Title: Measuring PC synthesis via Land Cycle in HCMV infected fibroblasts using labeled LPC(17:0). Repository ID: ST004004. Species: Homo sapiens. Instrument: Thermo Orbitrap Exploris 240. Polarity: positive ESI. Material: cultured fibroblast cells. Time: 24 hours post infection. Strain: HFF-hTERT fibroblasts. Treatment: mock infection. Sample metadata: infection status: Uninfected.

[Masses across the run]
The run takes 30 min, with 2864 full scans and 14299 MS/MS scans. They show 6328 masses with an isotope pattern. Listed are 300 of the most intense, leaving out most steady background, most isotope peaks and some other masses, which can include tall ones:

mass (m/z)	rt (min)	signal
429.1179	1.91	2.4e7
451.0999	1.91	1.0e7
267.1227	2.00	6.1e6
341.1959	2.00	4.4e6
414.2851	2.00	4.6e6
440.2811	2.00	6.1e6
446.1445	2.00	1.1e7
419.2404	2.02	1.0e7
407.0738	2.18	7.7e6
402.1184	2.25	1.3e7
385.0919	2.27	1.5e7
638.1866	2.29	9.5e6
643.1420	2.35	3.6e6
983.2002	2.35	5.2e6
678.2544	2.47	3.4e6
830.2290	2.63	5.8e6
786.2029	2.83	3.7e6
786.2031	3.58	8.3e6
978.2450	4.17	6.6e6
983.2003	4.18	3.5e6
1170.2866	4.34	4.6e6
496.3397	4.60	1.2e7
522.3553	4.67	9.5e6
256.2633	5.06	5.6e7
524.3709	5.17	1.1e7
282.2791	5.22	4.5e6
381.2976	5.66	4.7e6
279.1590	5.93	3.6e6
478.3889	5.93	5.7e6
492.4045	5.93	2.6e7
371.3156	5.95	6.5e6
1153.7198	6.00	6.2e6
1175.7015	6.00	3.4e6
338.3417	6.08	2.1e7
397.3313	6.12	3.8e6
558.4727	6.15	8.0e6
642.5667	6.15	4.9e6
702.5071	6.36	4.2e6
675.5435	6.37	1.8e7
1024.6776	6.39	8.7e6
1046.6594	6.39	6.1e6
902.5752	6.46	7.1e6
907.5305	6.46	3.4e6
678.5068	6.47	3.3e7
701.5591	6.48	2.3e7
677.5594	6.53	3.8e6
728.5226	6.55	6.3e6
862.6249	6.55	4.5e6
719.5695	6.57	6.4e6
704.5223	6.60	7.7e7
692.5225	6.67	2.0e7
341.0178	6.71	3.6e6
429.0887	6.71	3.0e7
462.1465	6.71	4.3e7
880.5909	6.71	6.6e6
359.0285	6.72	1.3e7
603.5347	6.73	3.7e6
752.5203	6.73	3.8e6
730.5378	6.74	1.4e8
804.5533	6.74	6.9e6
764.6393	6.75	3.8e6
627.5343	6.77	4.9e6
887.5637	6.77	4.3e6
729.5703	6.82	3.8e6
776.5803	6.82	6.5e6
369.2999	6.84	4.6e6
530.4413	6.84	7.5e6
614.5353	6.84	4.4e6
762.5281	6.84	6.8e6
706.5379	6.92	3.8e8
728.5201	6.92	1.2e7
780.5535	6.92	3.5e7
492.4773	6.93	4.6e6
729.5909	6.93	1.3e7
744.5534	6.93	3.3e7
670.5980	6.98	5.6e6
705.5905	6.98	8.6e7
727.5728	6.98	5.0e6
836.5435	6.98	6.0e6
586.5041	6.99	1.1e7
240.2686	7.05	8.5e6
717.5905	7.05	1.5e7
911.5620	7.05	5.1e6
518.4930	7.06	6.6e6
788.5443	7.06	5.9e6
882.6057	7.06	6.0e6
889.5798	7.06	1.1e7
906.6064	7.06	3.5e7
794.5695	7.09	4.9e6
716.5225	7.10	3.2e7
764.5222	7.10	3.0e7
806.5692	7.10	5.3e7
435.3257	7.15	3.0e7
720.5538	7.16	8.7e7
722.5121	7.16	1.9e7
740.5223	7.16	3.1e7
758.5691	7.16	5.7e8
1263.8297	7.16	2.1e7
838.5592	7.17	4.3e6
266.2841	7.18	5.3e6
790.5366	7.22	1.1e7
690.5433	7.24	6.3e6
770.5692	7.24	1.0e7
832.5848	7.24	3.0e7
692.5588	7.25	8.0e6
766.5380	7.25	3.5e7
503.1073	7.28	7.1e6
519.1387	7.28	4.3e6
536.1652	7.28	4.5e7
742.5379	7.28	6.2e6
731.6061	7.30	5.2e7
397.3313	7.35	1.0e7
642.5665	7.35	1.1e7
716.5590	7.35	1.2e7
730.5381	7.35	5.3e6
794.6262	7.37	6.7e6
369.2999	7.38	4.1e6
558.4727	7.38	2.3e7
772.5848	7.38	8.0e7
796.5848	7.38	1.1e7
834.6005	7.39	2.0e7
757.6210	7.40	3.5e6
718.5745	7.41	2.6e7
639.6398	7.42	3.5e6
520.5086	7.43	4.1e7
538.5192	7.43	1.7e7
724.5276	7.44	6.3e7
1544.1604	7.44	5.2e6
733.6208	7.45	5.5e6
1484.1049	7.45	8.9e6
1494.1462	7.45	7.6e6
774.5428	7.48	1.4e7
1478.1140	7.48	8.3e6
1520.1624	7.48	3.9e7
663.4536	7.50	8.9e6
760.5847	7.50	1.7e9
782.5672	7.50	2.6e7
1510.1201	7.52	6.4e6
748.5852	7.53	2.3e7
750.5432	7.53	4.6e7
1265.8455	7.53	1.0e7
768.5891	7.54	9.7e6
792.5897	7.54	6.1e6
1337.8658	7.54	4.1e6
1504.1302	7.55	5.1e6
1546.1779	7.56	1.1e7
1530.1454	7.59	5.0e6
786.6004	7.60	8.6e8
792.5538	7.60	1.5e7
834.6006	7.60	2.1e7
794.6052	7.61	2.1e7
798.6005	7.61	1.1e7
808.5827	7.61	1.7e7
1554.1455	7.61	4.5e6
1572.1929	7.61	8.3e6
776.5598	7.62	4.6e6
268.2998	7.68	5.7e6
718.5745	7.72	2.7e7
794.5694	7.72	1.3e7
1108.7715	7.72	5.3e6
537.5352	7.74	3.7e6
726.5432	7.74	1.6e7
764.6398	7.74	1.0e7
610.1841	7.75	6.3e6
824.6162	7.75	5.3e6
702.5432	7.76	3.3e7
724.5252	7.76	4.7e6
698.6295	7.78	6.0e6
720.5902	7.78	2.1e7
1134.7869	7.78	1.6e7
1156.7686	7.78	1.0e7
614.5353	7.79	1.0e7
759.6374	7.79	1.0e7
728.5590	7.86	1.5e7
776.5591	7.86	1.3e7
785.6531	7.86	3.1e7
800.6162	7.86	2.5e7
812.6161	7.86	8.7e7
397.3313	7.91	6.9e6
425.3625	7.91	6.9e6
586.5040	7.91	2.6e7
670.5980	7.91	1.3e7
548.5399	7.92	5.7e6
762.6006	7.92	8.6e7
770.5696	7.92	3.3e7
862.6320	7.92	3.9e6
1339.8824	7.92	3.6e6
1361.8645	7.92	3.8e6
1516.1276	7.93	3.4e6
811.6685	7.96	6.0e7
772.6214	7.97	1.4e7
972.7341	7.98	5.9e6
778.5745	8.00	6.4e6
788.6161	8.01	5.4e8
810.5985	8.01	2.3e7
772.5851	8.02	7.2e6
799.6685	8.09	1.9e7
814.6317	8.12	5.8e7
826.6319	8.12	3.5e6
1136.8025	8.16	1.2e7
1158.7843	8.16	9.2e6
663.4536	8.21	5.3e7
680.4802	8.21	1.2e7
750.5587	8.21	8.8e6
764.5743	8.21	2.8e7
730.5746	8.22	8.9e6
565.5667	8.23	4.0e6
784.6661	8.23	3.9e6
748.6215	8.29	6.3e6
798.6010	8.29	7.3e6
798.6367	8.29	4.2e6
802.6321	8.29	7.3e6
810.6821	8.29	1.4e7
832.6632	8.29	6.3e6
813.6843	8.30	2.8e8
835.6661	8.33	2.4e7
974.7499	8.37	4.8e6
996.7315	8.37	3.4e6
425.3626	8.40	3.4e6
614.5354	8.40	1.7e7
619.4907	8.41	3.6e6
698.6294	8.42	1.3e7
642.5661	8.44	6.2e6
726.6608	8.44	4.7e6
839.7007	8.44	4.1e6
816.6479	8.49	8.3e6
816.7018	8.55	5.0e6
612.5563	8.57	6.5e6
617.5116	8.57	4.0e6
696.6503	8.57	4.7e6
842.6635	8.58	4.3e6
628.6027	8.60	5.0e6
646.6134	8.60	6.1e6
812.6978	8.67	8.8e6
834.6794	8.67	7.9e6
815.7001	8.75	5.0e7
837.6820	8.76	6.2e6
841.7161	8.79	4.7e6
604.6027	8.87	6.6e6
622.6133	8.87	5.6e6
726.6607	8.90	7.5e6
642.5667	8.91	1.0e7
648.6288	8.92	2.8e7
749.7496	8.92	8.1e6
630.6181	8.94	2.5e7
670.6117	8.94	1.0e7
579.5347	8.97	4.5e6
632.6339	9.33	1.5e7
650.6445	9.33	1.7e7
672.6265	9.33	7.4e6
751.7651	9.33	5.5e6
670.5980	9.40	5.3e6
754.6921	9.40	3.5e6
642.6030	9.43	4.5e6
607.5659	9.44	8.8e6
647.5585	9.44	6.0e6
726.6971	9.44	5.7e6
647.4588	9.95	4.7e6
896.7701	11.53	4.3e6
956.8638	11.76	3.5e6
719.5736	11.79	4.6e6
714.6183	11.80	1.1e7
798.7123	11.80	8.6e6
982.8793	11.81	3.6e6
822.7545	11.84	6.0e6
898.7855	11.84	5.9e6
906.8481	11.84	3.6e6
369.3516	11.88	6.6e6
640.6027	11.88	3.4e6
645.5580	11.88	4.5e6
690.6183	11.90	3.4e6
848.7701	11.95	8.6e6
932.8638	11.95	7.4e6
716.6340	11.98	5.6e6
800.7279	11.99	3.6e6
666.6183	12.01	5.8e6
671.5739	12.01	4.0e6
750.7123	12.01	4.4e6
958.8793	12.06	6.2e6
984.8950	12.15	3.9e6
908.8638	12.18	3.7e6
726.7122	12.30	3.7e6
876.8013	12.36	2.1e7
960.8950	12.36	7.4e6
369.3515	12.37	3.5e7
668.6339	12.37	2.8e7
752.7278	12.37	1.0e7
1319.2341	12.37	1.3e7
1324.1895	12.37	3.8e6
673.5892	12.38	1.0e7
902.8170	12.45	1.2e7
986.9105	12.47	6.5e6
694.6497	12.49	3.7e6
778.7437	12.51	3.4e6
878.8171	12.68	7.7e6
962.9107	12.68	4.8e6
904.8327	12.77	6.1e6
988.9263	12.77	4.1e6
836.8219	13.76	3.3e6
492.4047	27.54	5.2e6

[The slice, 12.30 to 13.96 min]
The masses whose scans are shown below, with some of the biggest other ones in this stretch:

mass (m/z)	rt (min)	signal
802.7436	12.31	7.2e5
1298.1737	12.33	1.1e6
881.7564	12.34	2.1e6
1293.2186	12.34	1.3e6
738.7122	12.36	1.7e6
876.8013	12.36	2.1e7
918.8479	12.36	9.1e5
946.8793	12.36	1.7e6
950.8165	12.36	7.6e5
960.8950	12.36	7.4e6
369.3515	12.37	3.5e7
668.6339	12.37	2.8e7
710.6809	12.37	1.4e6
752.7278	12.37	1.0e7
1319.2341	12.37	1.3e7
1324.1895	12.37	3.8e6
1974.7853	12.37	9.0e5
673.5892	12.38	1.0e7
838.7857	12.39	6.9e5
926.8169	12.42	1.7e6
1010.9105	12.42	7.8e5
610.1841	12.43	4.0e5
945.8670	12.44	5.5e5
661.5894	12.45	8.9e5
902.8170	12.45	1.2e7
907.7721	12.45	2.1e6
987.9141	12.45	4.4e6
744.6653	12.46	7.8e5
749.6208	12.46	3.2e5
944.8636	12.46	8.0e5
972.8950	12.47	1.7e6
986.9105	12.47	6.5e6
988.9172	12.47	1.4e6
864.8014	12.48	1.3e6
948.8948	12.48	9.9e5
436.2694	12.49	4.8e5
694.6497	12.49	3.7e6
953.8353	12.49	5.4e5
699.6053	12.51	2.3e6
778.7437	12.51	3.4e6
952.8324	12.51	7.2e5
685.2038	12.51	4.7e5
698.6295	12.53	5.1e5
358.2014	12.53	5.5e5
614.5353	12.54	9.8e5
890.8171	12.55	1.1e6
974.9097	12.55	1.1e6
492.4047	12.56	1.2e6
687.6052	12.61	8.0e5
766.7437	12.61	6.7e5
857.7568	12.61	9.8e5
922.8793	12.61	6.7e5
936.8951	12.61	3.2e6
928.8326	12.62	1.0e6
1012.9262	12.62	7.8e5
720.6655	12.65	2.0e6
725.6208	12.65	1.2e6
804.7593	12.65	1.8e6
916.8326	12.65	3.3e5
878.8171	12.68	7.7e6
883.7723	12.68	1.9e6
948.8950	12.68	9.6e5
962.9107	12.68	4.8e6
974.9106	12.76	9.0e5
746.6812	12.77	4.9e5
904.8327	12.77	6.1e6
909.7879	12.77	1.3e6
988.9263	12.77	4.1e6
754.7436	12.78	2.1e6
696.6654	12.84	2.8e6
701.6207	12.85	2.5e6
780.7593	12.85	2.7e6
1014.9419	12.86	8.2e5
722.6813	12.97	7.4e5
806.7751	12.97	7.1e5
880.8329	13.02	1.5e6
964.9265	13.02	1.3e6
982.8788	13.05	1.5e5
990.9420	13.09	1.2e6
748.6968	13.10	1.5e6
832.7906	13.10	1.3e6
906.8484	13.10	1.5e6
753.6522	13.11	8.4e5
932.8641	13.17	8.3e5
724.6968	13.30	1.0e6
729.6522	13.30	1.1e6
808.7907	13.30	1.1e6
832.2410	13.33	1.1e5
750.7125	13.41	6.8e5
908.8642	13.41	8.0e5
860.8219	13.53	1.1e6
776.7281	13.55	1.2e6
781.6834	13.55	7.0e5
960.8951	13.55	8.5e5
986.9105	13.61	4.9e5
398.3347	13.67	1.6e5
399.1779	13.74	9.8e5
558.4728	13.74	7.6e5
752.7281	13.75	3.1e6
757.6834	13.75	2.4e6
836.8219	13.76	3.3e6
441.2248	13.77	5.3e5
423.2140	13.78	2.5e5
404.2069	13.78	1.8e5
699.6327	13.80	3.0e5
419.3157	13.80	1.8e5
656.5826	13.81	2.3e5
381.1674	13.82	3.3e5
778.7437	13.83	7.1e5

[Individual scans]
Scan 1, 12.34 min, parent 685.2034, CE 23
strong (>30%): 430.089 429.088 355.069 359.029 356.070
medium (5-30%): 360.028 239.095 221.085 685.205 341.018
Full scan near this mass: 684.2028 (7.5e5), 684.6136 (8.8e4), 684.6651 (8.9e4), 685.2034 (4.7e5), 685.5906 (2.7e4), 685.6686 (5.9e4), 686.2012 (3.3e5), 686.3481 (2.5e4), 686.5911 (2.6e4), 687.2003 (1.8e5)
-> Likely siloxane background ion.

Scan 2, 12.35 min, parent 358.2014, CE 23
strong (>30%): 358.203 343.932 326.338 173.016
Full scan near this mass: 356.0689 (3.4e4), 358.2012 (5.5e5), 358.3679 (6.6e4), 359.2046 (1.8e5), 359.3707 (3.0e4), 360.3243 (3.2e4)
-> Best ion formula, uncertain: C21H28NO4+. This scan alone may not settle the call.

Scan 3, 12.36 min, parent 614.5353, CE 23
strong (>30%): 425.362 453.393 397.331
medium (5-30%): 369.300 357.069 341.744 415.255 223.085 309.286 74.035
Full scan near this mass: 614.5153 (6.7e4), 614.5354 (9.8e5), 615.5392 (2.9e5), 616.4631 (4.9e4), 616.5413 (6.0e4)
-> Best ion formula, uncertain: C36H72NO6+.
Peak assignments:
- m/z 453.393 C28H53O4+
- m/z 425.362 C26H49O4+
- m/z 397.331 C24H45O4+
- m/z 369.300 C22H41O4+

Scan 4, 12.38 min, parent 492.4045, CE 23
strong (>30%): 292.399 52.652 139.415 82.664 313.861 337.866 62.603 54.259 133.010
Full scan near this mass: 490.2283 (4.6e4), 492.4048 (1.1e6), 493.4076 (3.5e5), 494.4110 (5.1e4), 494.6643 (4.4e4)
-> Best ion formula, uncertain: C30H54NO4+. This scan alone may not settle the call. Much of the strong signal is not assigned to this ion.

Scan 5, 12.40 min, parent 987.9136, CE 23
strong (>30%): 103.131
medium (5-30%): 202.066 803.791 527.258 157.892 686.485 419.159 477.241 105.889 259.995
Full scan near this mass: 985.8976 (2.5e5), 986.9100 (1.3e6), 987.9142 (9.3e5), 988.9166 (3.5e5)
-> Best ion formula, uncertain: C63H120NO6+. The selected precursor is its M+1 isotope peak.

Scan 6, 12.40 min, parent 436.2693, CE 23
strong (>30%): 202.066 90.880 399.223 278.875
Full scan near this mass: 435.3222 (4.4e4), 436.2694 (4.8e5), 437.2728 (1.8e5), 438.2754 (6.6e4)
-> Best ion formula, uncertain: C24H38NO6+. Much of the strong signal is not assigned to this ion.

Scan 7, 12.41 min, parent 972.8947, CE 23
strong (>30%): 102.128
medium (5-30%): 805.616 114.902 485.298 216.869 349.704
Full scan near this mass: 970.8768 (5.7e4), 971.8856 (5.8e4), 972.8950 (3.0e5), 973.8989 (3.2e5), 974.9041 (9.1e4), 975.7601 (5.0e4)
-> Best ion formula, uncertain: C62H118NO6+. Much of the strong signal is not assigned to this ion.

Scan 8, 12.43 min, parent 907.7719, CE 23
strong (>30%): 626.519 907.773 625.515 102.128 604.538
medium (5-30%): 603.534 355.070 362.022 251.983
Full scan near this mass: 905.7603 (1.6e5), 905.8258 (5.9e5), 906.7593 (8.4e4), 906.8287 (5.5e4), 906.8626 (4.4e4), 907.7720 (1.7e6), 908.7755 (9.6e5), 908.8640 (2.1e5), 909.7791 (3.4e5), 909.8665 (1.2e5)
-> Ion formula C57H104NaO6+; adduct and structure open. This scan alone may not settle the call.

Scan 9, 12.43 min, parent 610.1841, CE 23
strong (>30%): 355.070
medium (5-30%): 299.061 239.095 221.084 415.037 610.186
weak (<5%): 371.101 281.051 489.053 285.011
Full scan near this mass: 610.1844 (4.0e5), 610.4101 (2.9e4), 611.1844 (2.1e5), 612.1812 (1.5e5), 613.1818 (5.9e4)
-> Likely siloxane background ion.

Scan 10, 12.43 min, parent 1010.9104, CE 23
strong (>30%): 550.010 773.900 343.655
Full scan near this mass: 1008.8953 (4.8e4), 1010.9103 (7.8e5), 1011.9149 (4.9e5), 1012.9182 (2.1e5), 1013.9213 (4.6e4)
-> Best ion formula, uncertain: C65H120NO6+. This scan alone may not settle the call.

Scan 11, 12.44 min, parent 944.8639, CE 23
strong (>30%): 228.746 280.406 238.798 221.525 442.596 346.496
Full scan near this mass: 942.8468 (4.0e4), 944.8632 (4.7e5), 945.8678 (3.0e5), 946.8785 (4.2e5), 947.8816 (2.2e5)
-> Best ion formula, uncertain: C60H114NO6+. This scan alone may not settle the call. Much of the strong signal is not assigned to this ion.

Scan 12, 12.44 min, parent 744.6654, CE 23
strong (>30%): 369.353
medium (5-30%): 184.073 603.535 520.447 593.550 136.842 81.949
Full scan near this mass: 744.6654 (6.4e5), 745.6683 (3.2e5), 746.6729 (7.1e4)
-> Best ion formula, uncertain: C51H86NO2+.

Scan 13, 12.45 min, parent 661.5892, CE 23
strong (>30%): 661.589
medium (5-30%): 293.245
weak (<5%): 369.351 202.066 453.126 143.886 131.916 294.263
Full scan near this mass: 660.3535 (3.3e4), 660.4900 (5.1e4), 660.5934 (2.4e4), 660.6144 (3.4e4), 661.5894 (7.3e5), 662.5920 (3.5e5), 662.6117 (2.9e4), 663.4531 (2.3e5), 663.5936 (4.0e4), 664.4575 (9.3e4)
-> Likely CCCCCCCCCCCCCCCCC(=O)OC1CCC2(C)C(=CCC3C2CCC2(C)C(C(C)CCCC(C)C)CCC32)C1 or a close isomer (C44H78O2, [M+Na]+). Class: Steroids and steroid derivatives.
Chance of each structure for C44H78O2 [M+Na]+:
- CCCCCCCCCCCCCCCCC(=O)OC1CCC2(C)C(=CCC3C2CCC2(C)C(C(C)CCCC(C)C)CCC32)C1 0.26
- CCCCCCCCCCCCCCC(C=O)COC1CCC2(C)C(=CCC3C2CCC2(C)C(C(C)CCCC(C)C)CCC32)C1 0.04
- something else 0.70
Peak assignments:
- m/z 661.589 precursor
- m/z 369.351 C27H45+
- m/z 293.245 C17H34NaO2+

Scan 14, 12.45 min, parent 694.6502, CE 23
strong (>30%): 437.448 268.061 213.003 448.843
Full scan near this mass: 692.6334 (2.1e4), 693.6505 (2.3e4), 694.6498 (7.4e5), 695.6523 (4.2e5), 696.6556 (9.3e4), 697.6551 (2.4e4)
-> Best ion formula, uncertain: C47H84NO2+. Another ion of the same compound would help confirm this. Much of the strong signal is not assigned to this ion.

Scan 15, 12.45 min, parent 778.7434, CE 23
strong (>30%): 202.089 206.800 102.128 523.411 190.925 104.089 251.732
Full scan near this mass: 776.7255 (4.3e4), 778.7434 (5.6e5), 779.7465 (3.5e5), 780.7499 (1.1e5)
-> Best ion formula, uncertain: C53H96NO2+. This scan alone may not settle the call. Much of the strong signal is not assigned to this ion.

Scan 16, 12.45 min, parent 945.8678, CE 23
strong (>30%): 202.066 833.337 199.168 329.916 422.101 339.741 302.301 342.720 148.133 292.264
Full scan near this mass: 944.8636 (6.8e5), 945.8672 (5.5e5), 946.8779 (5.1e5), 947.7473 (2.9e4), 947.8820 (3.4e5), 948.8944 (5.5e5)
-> Best ion formula, uncertain: C60H114NO6+. The selected precursor is its M+1 isotope peak.

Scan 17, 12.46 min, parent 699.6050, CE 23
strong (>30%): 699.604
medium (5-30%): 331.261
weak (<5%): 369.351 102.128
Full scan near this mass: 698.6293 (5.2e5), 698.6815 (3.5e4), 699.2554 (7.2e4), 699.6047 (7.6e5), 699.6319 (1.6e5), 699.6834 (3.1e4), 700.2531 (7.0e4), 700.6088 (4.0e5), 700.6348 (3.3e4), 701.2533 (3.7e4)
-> [M+Na]+ of CE 20:2, C47H80O2.
Peak assignments:
- m/z 699.604 precursor
- m/z 369.351 C27H45+
- m/z 331.261 C20H36NaO2+

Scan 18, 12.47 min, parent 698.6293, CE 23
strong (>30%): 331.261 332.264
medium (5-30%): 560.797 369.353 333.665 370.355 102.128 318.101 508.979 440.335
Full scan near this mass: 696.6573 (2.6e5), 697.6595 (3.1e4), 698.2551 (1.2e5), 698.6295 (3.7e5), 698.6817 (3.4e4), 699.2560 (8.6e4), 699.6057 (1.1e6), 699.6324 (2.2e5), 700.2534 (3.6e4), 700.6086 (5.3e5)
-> Ion formula C42H84NO6+; adduct and structure open. This scan alone may not settle the call.

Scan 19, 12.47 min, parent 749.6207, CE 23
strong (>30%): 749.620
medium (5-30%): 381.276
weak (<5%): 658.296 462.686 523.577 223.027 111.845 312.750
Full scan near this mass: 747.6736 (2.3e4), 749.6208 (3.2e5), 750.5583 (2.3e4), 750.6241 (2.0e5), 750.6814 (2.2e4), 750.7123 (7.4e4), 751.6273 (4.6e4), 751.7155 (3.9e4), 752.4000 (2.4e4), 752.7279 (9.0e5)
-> A weak lead: CE 24:5, C51H82O2, [M+Na]+. Another ion of the same compound would help confirm this.
Peak assignments:
- m/z 749.620 precursor
- m/z 381.276 C24H38NaO2+

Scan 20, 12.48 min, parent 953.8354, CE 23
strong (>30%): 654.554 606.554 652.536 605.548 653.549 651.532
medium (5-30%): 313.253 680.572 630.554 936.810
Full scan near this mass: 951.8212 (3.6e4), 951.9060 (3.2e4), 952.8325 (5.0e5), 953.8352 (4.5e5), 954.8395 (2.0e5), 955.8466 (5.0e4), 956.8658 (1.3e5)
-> Ion formula C61H110NO6+; adduct and structure open. The selected precursor is its M+1 isotope peak.

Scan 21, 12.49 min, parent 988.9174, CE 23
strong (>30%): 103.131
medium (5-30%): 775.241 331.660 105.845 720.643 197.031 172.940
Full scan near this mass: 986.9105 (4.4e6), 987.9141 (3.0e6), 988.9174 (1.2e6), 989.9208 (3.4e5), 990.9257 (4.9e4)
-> Best ion formula, uncertain: C63H120NO6+. The selected precursor is its M+2 isotope peak.

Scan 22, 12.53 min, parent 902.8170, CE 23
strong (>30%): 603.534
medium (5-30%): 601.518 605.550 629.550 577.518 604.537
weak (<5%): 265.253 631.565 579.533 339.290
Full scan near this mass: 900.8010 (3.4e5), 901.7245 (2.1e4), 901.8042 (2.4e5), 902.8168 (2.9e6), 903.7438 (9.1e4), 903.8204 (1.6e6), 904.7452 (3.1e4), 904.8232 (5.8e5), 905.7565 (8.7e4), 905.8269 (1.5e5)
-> Lipid: TG 54:3 (C57H104O6, [M+NH4]+).
Peak assignments:
- m/z 629.550 C41H73O4+
- m/z 605.550 C39H73O4+
- m/z 603.534 C39H71O4+
- m/z 601.518 C39H69O4+
- m/z 577.518 C37H69O4+

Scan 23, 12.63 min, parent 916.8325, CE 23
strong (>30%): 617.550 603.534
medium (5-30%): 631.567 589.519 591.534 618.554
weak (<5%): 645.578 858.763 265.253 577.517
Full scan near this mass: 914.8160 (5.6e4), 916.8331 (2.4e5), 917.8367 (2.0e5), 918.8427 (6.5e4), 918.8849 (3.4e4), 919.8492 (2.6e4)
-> Best ion formula, uncertain: C58H110NO6+.
Peak assignments:
- m/z 631.567 C41H75O4+
- m/z 617.550 C40H73O4+
- m/z 603.534 C39H71O4+
- m/z 591.534 C38H71O4+
- m/z 589.519 C38H69O4+

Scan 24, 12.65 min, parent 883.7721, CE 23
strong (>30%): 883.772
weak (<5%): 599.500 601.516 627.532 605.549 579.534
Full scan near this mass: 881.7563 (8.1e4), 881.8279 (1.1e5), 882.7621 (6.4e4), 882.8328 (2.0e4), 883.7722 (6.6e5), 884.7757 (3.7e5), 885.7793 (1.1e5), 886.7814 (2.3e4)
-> Ion C55H104NaO6+, likely [M+Na]+ of C55H104O6; structure open. Class: Glycerolipids.
Peak assignments:
- m/z 883.772 precursor
- m/z 627.532 C39H72NaO4+
- m/z 601.516 C37H70NaO4+
- m/z 599.500 C37H68NaO4+
- m/z 579.534 C37H71O4+

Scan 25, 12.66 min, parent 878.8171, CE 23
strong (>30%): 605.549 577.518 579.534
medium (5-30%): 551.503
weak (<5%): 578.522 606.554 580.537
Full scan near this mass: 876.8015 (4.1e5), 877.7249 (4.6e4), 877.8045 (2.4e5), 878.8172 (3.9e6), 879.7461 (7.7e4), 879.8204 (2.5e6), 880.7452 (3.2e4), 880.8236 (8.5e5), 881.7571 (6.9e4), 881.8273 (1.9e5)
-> Elutes with scan 24, and the two masses fit one molecule, C55H104O6, as [M+Na]+ there and [M+NH4]+ here. Level 3: TG 52:1 | C55H104O6 | [M+NH4]+.
Peak assignments:
- m/z 605.549 C39H73O4+
- m/z 579.534 C37H71O4+
- m/z 577.518 C37H69O4+
- m/z 551.503 C35H67O4+

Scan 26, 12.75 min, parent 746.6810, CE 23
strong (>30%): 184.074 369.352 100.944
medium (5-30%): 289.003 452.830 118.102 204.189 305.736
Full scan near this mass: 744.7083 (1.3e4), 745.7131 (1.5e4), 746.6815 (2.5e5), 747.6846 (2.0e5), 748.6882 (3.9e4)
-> CE 24:4, C51H84O2, [M+NH4]+; cholesteryl ester by its class-specific fragments.
Peak assignments:
- m/z 369.352 C27H45+

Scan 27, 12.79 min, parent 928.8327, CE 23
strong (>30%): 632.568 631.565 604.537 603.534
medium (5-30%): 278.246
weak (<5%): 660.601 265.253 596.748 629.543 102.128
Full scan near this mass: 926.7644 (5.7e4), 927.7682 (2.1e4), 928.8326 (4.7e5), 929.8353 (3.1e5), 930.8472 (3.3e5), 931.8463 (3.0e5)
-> Ion formula C59H110NO6+; adduct and structure open.

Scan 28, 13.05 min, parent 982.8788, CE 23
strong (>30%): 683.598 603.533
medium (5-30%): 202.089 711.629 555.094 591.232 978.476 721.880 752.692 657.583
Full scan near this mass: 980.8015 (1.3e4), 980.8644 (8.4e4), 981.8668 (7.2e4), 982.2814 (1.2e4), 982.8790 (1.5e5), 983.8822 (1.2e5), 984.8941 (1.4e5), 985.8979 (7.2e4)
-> Best ion formula, uncertain: C63H116NO6+.
Peak assignments:
- m/z 752.692 C50H90NO3+
- m/z 711.629 C47H83O4+
- m/z 683.598 C45H79O4+
- m/z 603.533 C39H71O4+

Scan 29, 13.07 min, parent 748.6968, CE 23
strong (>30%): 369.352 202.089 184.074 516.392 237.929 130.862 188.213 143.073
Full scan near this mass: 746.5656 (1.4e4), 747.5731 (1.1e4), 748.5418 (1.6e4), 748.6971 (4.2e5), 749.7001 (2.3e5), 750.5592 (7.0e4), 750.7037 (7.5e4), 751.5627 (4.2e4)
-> Level 4: C51H90NO2+.
Peak assignments:
- m/z 369.352 C27H45+
- m/z 143.073 C10H9N+•

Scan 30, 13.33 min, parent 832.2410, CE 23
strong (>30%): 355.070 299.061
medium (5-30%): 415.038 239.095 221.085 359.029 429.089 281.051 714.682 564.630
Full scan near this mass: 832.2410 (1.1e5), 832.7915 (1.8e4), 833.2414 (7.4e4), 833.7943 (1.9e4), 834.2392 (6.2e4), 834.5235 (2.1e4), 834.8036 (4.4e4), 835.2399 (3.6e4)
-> Likely siloxane background ion.

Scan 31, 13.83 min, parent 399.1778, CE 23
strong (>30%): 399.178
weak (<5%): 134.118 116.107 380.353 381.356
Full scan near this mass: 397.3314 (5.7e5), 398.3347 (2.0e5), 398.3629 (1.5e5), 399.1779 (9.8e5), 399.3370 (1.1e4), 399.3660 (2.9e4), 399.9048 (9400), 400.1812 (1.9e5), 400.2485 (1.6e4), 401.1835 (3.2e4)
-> Best ion formula, uncertain: C21H28NaO6+. Another ion of the same compound would help confirm this.

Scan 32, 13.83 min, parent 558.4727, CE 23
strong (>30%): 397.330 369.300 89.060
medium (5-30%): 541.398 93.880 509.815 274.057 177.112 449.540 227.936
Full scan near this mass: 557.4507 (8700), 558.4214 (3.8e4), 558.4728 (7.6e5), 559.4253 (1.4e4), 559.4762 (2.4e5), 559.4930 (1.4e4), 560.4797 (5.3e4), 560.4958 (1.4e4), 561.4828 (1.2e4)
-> Best ion formula, uncertain: C32H64NO6+.
Peak assignments:
- m/z 397.330 C24H45O4+
- m/z 369.300 C22H41O4+

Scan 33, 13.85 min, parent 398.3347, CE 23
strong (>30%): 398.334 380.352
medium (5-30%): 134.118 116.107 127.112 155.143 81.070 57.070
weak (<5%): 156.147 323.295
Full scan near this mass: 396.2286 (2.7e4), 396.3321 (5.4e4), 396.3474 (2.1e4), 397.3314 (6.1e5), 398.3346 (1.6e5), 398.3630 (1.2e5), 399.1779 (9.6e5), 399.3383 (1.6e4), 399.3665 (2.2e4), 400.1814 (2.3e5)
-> Ion formula C24H45O4+; adduct and structure open. The selected precursor is its M+1 isotope peak.

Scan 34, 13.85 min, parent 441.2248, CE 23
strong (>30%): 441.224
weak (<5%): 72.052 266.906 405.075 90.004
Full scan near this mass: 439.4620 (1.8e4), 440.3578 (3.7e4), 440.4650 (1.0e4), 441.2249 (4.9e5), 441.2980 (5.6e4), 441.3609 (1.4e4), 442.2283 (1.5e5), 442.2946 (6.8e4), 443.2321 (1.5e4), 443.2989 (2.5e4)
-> Best ion formula, uncertain: C24H34NaO6+. This scan alone may not settle the call.

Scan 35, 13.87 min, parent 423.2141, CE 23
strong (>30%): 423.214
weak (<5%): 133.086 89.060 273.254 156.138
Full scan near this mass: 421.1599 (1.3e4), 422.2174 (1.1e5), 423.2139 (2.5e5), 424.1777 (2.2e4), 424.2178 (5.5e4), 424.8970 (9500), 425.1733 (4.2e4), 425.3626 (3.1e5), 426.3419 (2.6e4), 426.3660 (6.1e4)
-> Best ion formula, uncertain: C24H32NaO5+. Another ion of the same compound would help confirm this.

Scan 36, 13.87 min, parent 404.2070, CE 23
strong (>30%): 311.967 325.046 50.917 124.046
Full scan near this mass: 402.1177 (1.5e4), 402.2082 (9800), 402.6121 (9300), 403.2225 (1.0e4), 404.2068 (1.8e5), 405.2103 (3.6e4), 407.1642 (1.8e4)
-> Ion formula C22H30NO6+; adduct and structure open. This scan alone may not settle the call. Much of the strong signal is not assigned to this ion.

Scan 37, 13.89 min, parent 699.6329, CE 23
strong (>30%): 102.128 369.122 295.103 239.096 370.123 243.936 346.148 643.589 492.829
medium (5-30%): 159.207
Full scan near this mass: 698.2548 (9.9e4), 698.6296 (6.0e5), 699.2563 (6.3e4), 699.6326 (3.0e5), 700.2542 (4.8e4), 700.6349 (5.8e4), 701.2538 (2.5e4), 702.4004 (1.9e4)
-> Ion formula C42H84NO6+; adduct and structure open. The selected precursor is its M+1 isotope peak.

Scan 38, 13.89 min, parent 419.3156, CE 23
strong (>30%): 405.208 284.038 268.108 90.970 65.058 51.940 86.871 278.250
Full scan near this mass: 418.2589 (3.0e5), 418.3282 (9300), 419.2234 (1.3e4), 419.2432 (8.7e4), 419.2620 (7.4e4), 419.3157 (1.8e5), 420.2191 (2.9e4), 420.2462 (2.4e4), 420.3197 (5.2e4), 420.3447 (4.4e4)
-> Best ion formula, uncertain: C26H43O4+. This scan alone may not settle the call. Much of the strong signal is not assigned to this ion.

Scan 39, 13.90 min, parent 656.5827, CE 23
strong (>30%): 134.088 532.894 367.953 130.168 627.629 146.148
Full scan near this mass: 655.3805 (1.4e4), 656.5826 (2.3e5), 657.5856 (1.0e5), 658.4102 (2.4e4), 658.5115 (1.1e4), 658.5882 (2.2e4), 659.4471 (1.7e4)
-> Best ion formula, uncertain: C39H78NO6+. This scan alone may not settle the call. Much of the strong signal is not assigned to this ion.

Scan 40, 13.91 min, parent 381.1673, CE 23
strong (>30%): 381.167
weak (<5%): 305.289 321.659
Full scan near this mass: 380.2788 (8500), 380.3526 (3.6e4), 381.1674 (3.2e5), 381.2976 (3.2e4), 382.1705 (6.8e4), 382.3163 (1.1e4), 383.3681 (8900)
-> Best ion formula, uncertain: C21H26NaO5+. Another ion of the same compound would help confirm this.

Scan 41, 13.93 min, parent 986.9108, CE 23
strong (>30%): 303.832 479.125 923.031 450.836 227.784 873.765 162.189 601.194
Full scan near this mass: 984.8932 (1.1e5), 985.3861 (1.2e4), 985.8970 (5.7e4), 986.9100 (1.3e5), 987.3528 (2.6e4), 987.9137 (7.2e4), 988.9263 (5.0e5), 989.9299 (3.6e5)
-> Best ion formula, uncertain: C63H120NO6+. Much of the strong signal is not assigned to this ion.

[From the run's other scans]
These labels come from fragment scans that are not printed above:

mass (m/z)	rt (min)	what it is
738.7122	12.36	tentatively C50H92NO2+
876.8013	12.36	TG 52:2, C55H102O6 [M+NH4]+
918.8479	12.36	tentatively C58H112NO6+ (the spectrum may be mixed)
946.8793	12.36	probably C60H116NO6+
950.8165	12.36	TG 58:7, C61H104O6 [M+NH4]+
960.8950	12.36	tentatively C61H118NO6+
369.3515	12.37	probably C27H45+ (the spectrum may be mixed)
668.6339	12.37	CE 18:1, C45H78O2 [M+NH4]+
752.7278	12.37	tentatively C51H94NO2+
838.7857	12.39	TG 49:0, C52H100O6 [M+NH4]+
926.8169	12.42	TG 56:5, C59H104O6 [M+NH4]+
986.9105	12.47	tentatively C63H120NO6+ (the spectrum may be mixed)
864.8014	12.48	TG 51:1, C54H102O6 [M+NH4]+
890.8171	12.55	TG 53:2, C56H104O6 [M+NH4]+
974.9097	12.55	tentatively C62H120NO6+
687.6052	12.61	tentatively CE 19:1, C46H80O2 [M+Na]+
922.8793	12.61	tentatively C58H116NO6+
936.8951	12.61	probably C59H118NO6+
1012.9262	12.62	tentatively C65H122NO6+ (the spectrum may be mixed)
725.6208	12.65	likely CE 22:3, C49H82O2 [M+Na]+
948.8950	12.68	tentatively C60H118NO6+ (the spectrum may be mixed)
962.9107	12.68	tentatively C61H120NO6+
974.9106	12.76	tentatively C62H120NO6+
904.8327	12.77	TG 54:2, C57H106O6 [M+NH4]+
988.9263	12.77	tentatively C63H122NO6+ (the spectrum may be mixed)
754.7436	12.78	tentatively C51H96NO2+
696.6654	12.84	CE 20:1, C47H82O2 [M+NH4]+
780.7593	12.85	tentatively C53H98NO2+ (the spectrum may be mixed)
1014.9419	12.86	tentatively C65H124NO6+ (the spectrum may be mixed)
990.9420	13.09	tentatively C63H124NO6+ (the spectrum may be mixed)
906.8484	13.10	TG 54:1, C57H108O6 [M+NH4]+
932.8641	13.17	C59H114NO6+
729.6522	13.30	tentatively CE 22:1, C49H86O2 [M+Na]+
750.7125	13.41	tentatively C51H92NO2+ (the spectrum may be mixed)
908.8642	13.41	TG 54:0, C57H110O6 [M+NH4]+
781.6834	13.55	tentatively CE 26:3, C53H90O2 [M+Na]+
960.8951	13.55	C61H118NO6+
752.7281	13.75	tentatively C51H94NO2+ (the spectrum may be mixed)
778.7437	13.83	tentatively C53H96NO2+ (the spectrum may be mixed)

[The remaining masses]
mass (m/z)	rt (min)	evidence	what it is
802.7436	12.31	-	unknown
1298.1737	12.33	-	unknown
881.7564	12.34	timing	probably [M+Na]+ of the molecule that gives 876.8013 (TG 52:2)
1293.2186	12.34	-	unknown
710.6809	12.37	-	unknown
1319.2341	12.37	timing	probably [2M+NH4]+ of the molecule that gives 668.6339 (CE 18:1)
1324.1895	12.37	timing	probably [2M+Na]+ of the molecule that gives 668.6339 (CE 18:1)
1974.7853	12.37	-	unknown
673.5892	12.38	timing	probably [M+Na]+ of the molecule that gives 668.6339 (CE 18:1)
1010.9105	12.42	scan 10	tentatively C65H120NO6+
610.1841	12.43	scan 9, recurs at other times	probably a siloxane background ion (perhaps background, or a peak's tail)
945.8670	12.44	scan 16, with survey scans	probably an isotope peak of 944.8636
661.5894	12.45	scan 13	likely CCCCCCCCCCCCCCCCC(=O)OC1CCC2(C)C(=CCC3C2CCC2(C)C(C(C)CCCC(C)C)CCC32)C1 or an isomer, C44H78O2 [M+Na]+, often an added standard
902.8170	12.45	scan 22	TG 54:3, C57H104O6 [M+NH4]+
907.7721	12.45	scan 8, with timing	probably [M+Na]+ of the molecule that gives 902.8170 (TG 54:3)
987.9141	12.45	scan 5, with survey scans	probably an isotope peak of 986.9105
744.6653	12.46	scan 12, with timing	probably [M+NH4]+ of the molecule that gives 749.6208 (tentatively CE 24:5)
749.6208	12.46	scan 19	tentatively CE 24:5, C51H82O2 [M+Na]+
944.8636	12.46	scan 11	tentatively C60H114NO6+ (the spectrum may be mixed)
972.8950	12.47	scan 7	tentatively C62H118NO6+ (the spectrum may be mixed)
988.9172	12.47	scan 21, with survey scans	probably an isotope peak of 986.9105
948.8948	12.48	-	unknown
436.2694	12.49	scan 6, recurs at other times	tentatively C24H38NO6+ (the spectrum may be mixed) (perhaps background, or a peak's tail)
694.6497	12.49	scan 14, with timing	probably [M+NH4]+ of the molecule that gives 699.6053 (CE 20:2)
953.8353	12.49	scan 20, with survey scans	probably an isotope peak of 952.8324
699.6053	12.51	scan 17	CE 20:2, C47H80O2 [M+Na]+
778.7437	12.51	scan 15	tentatively C53H96NO2+ (the spectrum may be mixed)
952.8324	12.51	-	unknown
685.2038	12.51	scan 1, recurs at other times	probably a siloxane background ion (perhaps background, or a peak's tail)
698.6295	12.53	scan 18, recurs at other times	probably C42H84NO6+ (perhaps background, or a peak's tail)
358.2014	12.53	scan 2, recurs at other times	tentatively C21H28NO4+ (perhaps background, or a peak's tail)
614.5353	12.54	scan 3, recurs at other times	tentatively C36H72NO6+ (perhaps background, or a peak's tail)
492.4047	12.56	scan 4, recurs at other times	tentatively C30H54NO4+ (the spectrum may be mixed) (perhaps background, or a peak's tail)
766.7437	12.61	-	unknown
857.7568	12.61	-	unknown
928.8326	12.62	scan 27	probably C59H110NO6+
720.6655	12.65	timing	probably [M+NH4]+ of the molecule that gives 725.6208 (likely CE 22:3)
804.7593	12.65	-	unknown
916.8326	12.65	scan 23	tentatively C58H110NO6+
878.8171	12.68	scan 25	TG 52:1, C55H104O6 [M+NH4]+
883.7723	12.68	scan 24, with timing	probably [M+Na]+ of the molecule that gives 878.8171 (TG 52:1)
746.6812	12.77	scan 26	CE 24:4, C51H84O2 [M+NH4]+
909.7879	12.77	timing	probably [M+Na]+ of the molecule that gives 904.8327 (TG 54:2)
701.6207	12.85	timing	probably [M+Na]+ of the molecule that gives 696.6654 (CE 20:1)
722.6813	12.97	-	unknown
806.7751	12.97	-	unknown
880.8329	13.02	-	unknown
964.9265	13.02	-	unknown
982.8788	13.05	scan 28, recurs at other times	tentatively C63H116NO6+ (perhaps background, or a peak's tail)
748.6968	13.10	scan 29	C51H90NO2+
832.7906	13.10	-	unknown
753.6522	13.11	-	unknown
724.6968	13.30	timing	probably [M+NH4]+ of the molecule that gives 729.6522 (tentatively CE 22:1)
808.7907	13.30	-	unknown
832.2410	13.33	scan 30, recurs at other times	probably a siloxane background ion (perhaps background, or a peak's tail)
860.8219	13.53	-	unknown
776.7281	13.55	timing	probably [M+NH4]+ of the molecule that gives 781.6834 (tentatively CE 26:3)
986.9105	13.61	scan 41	tentatively C63H120NO6+ (the spectrum may be mixed)
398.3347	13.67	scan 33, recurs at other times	perhaps an isotope peak of C24H45O4+ (perhaps background, or a peak's tail)
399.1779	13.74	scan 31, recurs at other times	tentatively C21H28NaO6+ (perhaps background, or a peak's tail)
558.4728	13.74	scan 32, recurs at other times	tentatively C32H64NO6+ (perhaps background, or a peak's tail)
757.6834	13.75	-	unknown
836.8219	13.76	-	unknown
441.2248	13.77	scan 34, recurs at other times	tentatively C24H34NaO6+ (perhaps background, or a peak's tail)
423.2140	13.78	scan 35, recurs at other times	tentatively C24H32NaO5+ (perhaps background, or a peak's tail)
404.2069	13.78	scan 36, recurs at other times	probably C22H30NO6+ (the spectrum may be mixed) (perhaps background, or a peak's tail)
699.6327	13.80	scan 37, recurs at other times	perhaps an isotope peak of C42H84NO6+ (perhaps background, or a peak's tail)
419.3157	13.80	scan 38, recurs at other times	tentatively C26H43O4+ (the spectrum may be mixed) (perhaps background, or a peak's tail)
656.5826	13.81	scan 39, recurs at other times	tentatively C39H78NO6+ (the spectrum may be mixed) (perhaps background, or a peak's tail)
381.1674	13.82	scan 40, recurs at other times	tentatively C21H26NaO5+ (perhaps background, or a peak's tail)

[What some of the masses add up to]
- At 12.36 min, 2 masses probably come from one molecule, TG 52:2 (C55H102O6): 876.8013 [M+NH4]+ and 881.7564 [M+Na]+.
- At 12.37 min, 4 masses probably come from one molecule, CE 18:1 (C45H78O2): 668.6339 [M+NH4]+, 673.5892 [M+Na]+, 1324.1895 [2M+Na]+ and 1319.2341 [2M+NH4]+.
- At 12.45 min, 2 masses probably come from one molecule, TG 54:3 (C57H104O6): 902.8170 [M+NH4]+ and 907.7721 [M+Na]+.
- At 12.46 min, 2 masses probably come from one molecule, tentatively CE 24:5 (C51H82O2): 749.6208 [M+Na]+ and 744.6653 [M+NH4]+.
- At 12.51 min, 2 masses probably come from one molecule, CE 20:2 (C47H80O2): 699.6053 [M+Na]+ and 694.6497 [M+NH4]+.
- At 12.65 min, 2 masses probably come from one molecule, likely CE 22:3 (C49H82O2): 725.6208 [M+Na]+ and 720.6655 [M+NH4]+.
- At 12.68 min, 2 masses probably come from one molecule, TG 52:1 (C55H104O6): 878.8171 [M+NH4]+ and 883.7723 [M+Na]+.
- At 12.77 min, 2 masses probably come from one molecule, TG 54:2 (C57H106O6): 904.8327 [M+NH4]+ and 909.7879 [M+Na]+.
- At 12.84 min, 2 masses probably come from one molecule, CE 20:1 (C47H82O2): 696.6654 [M+NH4]+ and 701.6207 [M+Na]+.
- At 13.30 min, 2 masses probably come from one molecule, tentatively CE 22:1 (C49H86O2): 729.6522 [M+Na]+ and 724.6968 [M+NH4]+.
- At 13.55 min, 2 masses probably come from one molecule, tentatively CE 26:3 (C53H90O2): 781.6834 [M+Na]+ and 776.7281 [M+NH4]+.